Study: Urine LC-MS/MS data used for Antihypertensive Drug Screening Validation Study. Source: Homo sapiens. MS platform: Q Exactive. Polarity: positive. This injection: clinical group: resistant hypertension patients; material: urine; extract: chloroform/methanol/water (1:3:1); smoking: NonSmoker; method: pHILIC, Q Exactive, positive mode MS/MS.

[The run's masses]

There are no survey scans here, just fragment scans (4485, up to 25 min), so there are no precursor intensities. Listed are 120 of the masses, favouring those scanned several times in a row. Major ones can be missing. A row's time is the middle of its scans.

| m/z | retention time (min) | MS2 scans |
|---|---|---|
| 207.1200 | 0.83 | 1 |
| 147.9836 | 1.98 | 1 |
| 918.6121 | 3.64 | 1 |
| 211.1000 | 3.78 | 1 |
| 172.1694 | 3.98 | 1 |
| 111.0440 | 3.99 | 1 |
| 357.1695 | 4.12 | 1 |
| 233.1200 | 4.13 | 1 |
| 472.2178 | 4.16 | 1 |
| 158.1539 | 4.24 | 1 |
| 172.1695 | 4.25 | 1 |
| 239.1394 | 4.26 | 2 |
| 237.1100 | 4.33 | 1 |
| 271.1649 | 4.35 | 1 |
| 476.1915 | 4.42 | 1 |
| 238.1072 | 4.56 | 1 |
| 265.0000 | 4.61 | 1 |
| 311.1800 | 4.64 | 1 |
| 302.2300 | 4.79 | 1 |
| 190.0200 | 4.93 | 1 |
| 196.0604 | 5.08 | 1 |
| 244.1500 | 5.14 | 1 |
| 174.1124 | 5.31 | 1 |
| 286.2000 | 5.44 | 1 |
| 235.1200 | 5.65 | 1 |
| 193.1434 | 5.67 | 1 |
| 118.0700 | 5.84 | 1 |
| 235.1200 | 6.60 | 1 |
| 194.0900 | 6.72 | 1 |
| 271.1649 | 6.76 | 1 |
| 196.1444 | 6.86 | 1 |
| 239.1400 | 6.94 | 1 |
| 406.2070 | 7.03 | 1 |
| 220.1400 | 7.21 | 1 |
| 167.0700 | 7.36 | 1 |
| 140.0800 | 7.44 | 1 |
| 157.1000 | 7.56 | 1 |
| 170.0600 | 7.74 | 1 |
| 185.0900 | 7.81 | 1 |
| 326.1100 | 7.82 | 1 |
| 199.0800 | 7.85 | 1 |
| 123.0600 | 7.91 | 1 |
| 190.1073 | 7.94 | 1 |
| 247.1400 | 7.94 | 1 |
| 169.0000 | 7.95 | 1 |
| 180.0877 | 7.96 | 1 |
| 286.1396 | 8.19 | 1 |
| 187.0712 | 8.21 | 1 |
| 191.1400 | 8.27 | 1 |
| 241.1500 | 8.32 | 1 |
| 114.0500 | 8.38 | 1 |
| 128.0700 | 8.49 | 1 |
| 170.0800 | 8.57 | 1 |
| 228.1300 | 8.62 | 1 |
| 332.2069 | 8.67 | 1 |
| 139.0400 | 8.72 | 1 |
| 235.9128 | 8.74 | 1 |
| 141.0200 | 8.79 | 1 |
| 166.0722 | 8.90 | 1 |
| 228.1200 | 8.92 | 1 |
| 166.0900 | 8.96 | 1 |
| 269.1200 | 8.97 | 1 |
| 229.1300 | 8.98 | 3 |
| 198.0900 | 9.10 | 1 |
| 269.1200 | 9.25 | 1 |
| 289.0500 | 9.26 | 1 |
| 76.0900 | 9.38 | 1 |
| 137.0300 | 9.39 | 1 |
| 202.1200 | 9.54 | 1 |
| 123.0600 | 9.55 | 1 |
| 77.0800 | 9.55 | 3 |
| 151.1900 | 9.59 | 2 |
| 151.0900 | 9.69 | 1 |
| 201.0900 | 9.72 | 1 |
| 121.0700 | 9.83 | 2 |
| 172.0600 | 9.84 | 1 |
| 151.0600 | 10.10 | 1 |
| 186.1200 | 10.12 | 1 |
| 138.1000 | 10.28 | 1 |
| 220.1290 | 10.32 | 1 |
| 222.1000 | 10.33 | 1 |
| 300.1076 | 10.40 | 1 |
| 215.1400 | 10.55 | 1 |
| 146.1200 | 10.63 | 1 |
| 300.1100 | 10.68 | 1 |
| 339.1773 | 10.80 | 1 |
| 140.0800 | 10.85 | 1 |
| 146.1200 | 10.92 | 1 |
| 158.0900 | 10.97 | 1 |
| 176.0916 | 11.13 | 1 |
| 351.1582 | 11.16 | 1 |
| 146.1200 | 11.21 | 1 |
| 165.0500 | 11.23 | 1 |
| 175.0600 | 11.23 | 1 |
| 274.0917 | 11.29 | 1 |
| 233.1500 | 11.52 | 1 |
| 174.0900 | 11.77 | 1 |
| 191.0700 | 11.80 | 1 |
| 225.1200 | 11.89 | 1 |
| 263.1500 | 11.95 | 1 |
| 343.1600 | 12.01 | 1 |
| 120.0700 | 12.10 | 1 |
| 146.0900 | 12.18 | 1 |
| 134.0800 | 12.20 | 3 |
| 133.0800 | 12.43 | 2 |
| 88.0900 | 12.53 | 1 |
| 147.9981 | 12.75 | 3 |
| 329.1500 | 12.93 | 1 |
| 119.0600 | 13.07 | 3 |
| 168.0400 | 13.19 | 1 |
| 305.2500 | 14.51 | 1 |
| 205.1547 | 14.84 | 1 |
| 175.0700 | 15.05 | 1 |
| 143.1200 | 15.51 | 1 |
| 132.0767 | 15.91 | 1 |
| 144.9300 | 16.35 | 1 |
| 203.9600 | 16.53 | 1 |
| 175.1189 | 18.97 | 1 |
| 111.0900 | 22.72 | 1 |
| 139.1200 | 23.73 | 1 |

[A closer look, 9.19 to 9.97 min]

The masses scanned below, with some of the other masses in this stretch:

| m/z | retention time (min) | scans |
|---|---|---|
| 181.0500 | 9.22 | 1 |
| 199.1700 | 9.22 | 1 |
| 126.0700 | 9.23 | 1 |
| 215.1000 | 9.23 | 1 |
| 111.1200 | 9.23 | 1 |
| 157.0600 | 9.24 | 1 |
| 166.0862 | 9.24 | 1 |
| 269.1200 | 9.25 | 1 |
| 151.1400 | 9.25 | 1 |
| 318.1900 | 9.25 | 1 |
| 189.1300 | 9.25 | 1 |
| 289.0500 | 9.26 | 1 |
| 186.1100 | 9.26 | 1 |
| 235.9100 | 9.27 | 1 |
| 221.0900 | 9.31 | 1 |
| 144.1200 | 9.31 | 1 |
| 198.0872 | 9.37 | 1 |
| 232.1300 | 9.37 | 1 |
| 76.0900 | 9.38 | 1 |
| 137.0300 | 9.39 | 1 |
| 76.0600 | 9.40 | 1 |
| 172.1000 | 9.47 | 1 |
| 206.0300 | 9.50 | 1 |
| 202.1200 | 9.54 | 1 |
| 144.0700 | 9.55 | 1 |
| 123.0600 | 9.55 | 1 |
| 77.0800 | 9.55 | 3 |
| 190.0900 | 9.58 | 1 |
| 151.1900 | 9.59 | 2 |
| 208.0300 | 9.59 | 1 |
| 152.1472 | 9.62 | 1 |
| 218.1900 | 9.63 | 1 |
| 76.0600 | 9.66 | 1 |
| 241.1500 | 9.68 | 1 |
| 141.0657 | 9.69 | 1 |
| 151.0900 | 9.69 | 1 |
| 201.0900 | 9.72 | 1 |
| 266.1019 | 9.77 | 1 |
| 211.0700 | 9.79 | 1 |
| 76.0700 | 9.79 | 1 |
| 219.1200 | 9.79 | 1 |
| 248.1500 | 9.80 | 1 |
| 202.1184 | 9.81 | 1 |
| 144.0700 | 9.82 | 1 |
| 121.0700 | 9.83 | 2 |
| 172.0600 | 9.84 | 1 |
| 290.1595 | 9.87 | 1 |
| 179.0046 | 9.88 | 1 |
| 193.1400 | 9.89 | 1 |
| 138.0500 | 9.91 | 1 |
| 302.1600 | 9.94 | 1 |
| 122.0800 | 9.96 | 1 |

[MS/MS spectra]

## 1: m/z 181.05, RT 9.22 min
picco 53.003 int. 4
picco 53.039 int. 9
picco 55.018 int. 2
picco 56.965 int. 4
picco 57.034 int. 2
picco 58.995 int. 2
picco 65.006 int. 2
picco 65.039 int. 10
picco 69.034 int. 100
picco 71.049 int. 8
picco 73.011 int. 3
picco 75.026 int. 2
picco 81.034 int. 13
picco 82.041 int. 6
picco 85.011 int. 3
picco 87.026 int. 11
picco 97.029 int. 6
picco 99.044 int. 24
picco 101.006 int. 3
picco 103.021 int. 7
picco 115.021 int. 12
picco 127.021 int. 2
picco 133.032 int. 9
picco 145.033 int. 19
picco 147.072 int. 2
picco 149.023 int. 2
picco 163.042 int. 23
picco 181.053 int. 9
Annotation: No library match. No formula scored well. Small ions: 99.044 C5H7O2+, 97.029 C5H5O2+, 81.034 C5H5O+, 71.049 C4H7O+, 69.034 C4H5O+, 65.039 C5H5+, 53.039 C4H5+.

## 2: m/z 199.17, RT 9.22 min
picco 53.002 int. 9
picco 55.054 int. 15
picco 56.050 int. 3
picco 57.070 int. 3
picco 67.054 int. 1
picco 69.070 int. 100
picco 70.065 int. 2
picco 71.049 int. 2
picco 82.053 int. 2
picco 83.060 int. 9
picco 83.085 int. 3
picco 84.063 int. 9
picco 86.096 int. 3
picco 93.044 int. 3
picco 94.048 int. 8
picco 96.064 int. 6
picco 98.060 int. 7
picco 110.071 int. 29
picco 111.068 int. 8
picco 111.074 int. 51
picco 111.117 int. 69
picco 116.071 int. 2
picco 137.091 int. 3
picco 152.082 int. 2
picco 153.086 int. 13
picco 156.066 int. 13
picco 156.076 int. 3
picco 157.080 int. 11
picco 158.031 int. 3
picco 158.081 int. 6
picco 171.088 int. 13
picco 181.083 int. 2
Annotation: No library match. No formula scored well. Small ions: 111.117 C8H15+, 69.070 C5H9+, 55.054 C4H7+.

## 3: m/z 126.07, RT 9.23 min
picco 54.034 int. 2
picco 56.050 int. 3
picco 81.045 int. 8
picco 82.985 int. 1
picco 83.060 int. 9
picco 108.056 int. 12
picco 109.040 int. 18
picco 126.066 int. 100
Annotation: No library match. No formula scored well.

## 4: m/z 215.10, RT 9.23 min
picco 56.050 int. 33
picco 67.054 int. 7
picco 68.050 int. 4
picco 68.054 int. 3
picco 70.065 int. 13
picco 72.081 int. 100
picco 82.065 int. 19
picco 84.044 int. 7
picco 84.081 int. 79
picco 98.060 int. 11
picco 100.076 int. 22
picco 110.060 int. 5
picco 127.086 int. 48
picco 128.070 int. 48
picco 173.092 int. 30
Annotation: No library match. No formula scored well. Small ions: 173.092 C7H13N2O3+, 100.076 C5H10NO+, 84.081 C5H10N+, 72.081 C4H10N+, 70.065 C4H8N+, 56.050 C3H6N+. Possible markers: 84.081 (lysine or pipecolate immonium).

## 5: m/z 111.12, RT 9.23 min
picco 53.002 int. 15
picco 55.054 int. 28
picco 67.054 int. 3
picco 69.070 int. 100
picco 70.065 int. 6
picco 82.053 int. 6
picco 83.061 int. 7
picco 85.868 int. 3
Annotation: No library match. No formula scored well.

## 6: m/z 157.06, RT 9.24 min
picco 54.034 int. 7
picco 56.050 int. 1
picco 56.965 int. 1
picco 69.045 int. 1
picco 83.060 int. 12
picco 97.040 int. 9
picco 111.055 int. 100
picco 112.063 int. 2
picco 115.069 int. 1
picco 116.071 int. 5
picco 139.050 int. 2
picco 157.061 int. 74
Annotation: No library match. No formula scored well. Small ions: 111.055 C5H7N2O+, 97.040 C4H5N2O+, 83.060 C4H7N2+.

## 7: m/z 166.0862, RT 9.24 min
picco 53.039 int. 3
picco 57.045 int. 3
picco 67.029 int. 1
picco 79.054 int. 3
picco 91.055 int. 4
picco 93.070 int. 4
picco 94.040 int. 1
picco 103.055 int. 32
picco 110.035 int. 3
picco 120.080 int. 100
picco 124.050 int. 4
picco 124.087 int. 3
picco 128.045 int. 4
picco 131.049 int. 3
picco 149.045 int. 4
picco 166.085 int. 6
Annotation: Neutral formula C9H11NO2 ([M+H]+); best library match Phenylalanine, SMILES NC(Cc1ccccc1)C(=O)O. Regioisomers cannot be ruled out by MS2. Belongs to Carboxylic acids and derivatives.
Annotated peaks: 166.085 precursor | 120.080 C8H10N+ phenylalanine immonium | 103.055 C8H7+ (loss of CH5NO2) | 93.070 C7H9+ (*Cc1ccccc1) | 91.055 C7H7+ benzyl/tropylium | 79.054 C6H7+ (*c1ccccc1) | 53.039 C4H5+

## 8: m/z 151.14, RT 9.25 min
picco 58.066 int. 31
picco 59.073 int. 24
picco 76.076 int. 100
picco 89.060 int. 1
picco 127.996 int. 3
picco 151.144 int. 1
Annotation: Possibly a dimer of the ion at 76.076. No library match. No formula scored well.

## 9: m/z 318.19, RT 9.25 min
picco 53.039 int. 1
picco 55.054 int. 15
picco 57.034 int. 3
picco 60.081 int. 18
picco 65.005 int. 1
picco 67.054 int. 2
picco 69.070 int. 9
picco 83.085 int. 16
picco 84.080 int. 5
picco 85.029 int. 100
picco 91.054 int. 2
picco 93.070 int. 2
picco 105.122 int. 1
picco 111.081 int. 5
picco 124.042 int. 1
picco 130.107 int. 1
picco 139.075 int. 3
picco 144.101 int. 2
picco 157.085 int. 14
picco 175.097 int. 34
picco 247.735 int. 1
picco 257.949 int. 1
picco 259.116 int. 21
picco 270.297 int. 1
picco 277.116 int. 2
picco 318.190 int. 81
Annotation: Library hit: Suberoyl-L-carnitine; C15H27NO6; [M+H]+; C[N+](C)(C)C(CCC(=O)[O-])OC(=O)CCCCCCC(=O)O.
Annotated peaks: 318.190 precursor | 175.097 C8H15O4+ (*OC(=O)CCCCCCC(=O)O) | 144.101 C7H14NO2+ (*C(CCC(=O)[O-])[N+](C)(C)C) | 139.075 C8H11O2+ | 111.081 C7H11O+ | 85.029 C4H5O2+ | 83.085 C6H11+ | 69.070 C5H9+ | 60.081 C3H10N+ protonated trimethylamine

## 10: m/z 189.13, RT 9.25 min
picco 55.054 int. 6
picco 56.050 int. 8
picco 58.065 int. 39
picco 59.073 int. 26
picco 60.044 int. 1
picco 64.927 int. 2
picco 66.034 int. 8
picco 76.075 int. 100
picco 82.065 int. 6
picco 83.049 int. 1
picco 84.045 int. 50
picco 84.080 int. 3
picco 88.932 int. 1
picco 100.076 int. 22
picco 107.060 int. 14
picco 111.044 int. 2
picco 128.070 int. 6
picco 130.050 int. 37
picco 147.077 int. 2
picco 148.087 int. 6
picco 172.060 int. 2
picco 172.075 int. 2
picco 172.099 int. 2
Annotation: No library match. No formula scored well. Small ions: 76.075 C3H10NO+, 55.054 C4H7+.

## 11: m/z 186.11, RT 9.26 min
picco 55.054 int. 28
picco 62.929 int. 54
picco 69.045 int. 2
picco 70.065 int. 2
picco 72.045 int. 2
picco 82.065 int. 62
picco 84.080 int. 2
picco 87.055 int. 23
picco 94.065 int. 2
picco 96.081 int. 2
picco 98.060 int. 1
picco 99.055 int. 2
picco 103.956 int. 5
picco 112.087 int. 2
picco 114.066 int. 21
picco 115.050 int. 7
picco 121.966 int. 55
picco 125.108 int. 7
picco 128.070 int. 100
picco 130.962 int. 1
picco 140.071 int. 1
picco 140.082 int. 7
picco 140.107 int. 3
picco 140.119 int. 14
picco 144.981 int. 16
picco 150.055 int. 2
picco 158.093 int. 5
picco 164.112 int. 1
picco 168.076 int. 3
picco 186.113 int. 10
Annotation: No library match. No formula scored well. Small ions: 158.093 C6H12N3O2+, 140.119 C7H14N3+, 114.066 C4H8N3O+.

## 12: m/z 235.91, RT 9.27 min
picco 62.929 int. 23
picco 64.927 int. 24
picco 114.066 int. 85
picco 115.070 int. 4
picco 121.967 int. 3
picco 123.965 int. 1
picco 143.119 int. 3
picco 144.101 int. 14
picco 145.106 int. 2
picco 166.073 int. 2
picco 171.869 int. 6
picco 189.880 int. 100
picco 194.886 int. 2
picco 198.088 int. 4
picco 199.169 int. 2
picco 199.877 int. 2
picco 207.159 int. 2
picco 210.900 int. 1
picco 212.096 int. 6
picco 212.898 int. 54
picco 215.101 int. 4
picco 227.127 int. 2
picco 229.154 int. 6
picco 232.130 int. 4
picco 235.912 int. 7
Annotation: Likely inorganic or metal-containing ion. Estimated probability 0.80.

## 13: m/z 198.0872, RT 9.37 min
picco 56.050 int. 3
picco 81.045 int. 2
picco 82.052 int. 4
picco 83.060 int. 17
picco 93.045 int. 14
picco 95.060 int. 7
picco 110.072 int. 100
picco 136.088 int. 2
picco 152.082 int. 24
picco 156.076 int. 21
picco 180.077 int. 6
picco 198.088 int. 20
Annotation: Putatively N-Acetylhistidine (C8H11N3O3, [M+H]+): CC(=O)NC(Cc1cnc[nH]1)C(=O)O. (Organic acids and derivatives / Carboxylic acids and derivatives).
Annotated peaks: 198.088 precursor | 180.077 C8H10N3O2+ (loss of H2O) | 156.076 C6H10N3O2+ (loss of C2H2O) | 152.082 C7H10N3O+ (loss of CH2O2) | 110.072 C5H8N3+ histidine immonium | 95.060 C5H7N2+ | 93.045 C5H5N2+ | 83.060 C4H7N2+ (*Cc1cnc[nH]1) | 81.045 C4H5N2+ (*Cc1cnc[nH]1) | 56.050 C3H6N+

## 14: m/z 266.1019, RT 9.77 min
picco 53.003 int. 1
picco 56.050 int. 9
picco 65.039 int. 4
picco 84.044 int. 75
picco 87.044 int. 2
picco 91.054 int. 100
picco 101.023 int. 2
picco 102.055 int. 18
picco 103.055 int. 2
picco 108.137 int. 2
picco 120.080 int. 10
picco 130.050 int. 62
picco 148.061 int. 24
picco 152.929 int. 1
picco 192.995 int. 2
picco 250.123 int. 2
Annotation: N-Phenylacetylglutamic acid, C13H15NO5, [M+H]+, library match (level 2). SMILES O=C(O)CCC(NC(=O)Cc1ccccc1)C(=O)O Stereochemistry is not determined. (Organic acids and derivatives > Carboxylic acids and derivatives).
Annotated peaks: 148.061 C5H10NO4+ (*NC(CCC(=O)O)C(=O)O) | 130.050 C5H8NO3+ | 102.055 C4H8NO2+ | 91.054 C7H7+ benzyl/tropylium | 84.044 C4H6NO+ | 56.050 C3H6N+

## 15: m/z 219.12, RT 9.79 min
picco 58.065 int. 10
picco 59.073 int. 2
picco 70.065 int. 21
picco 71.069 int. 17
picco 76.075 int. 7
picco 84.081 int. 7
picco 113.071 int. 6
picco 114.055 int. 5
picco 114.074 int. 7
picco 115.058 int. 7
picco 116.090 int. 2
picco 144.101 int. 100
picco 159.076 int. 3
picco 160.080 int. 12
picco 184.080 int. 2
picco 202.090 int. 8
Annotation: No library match. No formula scored well. Small ions: 113.071 C5H9N2O+, 84.081 C5H10N+, 76.075 C3H10NO+, 70.065 C4H8N+, 58.065 C3H8N+. Possible markers: 70.065 (proline immonium).

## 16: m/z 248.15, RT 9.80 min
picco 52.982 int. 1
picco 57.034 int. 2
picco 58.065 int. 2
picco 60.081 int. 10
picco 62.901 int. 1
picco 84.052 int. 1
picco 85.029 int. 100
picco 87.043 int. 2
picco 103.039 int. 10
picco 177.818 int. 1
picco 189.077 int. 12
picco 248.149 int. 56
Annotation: CAR 4:0;O, C11H21NO5, [M+H]+; acylcarnitine by its class-specific fragments. The places of the oxygens and of any double bond are not determined.
Annotated peaks: 248.149 precursor | 189.077 C8H13O5+ (loss of C3H9N) | 103.039 C4H7O3+ | 85.029 C4H5O2+ | 60.081 C3H10N+

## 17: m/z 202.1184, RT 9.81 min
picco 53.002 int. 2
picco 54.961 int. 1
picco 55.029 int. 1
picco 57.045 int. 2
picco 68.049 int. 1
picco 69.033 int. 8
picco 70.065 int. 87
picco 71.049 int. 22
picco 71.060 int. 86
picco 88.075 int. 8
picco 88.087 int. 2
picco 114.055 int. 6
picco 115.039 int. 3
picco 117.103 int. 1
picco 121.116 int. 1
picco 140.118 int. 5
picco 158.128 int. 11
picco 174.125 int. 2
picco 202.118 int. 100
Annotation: C8H15N3O3, seen as [M+H]+. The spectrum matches 2-Oxo-5-(3,3-dimethylguanidine-1-yl)pentanoic acid, CN(C)C(=N)NCCCC(=O)C(=O)O (MSI level 2).
Annotated peaks: 202.118 precursor | 158.128 C7H16N3O+ (loss of CO2) | 140.118 C7H14N3+ (loss of CH2O3) | 115.039 C5H7O3+ (*CCCC(=O)C(=O)O) | 114.055 C5H8NO2+ (loss of C3H8N2O) | 88.087 C3H10N3+ | 71.060 C3H7N2+ | 70.065 C4H8N+ | 69.033 C4H5O+

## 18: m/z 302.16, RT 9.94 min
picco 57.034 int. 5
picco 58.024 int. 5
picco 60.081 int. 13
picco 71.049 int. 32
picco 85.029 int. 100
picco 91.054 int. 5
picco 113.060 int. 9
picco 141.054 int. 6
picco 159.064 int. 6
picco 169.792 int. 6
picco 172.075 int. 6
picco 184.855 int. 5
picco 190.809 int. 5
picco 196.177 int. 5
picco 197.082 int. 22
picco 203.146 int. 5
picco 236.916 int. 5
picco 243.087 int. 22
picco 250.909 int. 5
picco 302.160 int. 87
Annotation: [M+H]+ of CAR 7:2;O2, C14H23NO6 (rule-based lipid annotation).
Annotated peaks: 302.160 precursor | 243.087 C11H15O6+ (loss of C3H9N) | 172.075 C11H10NO+ | 159.064 C7H11O4+ | 141.054 C7H9O3+ | 113.060 C6H9O2+ | 91.054 C7H7+ | 85.029 C4H5O2+ | 71.049 C4H7O+ | 60.081 C3H10N+ | 57.034 C3H5O+

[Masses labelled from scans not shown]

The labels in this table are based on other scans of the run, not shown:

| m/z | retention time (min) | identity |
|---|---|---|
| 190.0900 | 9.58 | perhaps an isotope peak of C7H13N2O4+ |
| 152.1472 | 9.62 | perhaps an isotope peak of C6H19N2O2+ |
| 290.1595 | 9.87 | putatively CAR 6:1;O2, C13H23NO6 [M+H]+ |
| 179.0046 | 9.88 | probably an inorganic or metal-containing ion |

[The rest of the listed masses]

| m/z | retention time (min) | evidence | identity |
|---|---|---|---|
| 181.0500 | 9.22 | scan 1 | unlabelled |
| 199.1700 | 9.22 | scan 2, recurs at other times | unlabelled (perhaps background, or a peak's tail) |
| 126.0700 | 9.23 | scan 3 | unlabelled |
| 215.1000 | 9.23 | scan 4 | unlabelled |
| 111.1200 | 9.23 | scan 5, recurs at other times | unlabelled (perhaps background, or a peak's tail) |
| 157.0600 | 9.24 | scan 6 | unlabelled |
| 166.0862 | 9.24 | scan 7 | putatively Phenylalanine, C9H11NO2 [M+H]+ |
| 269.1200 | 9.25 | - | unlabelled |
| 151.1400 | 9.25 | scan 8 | unlabelled |
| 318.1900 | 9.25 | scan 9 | putatively Suberoyl-L-carnitine, C15H27NO6 [M+H]+ |
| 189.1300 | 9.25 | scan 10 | unlabelled |
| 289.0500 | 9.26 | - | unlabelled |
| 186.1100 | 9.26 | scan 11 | unlabelled |
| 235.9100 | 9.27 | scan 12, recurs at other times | probably an inorganic or metal-containing ion (perhaps background, or a peak's tail) |
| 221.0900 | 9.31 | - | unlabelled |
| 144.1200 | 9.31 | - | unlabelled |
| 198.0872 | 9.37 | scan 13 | putatively N-Acetylhistidine, C8H11N3O3 [M+H]+ |
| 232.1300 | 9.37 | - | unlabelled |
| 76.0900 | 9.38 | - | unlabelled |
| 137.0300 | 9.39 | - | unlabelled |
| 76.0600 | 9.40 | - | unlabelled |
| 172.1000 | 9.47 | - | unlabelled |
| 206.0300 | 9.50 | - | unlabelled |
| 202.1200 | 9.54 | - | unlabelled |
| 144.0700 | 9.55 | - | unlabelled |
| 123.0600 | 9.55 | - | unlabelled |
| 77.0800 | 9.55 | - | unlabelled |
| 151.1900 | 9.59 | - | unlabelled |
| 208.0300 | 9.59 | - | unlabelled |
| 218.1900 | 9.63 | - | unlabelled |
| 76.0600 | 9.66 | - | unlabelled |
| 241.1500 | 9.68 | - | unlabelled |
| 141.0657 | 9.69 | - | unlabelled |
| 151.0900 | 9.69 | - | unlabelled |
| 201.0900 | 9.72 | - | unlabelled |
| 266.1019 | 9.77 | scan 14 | putatively N-Phenylacetylglutamic acid, C13H15NO5 [M+H]+ |
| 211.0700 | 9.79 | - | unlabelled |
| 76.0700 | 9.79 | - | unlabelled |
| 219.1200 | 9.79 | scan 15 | unlabelled |
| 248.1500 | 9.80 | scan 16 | CAR 4:0;O, C11H21NO5 [M+H]+ |
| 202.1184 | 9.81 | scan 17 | putatively 2-Oxo-5-(3,3-dimethylguanidine-1-yl)pentanoic acid, C8H15N3O3 [M+H]+ |
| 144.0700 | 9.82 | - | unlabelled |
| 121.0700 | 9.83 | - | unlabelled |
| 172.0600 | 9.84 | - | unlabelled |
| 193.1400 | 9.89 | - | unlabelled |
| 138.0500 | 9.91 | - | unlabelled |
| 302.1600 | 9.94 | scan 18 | CAR 7:2;O2, C14H23NO6 [M+H]+ |
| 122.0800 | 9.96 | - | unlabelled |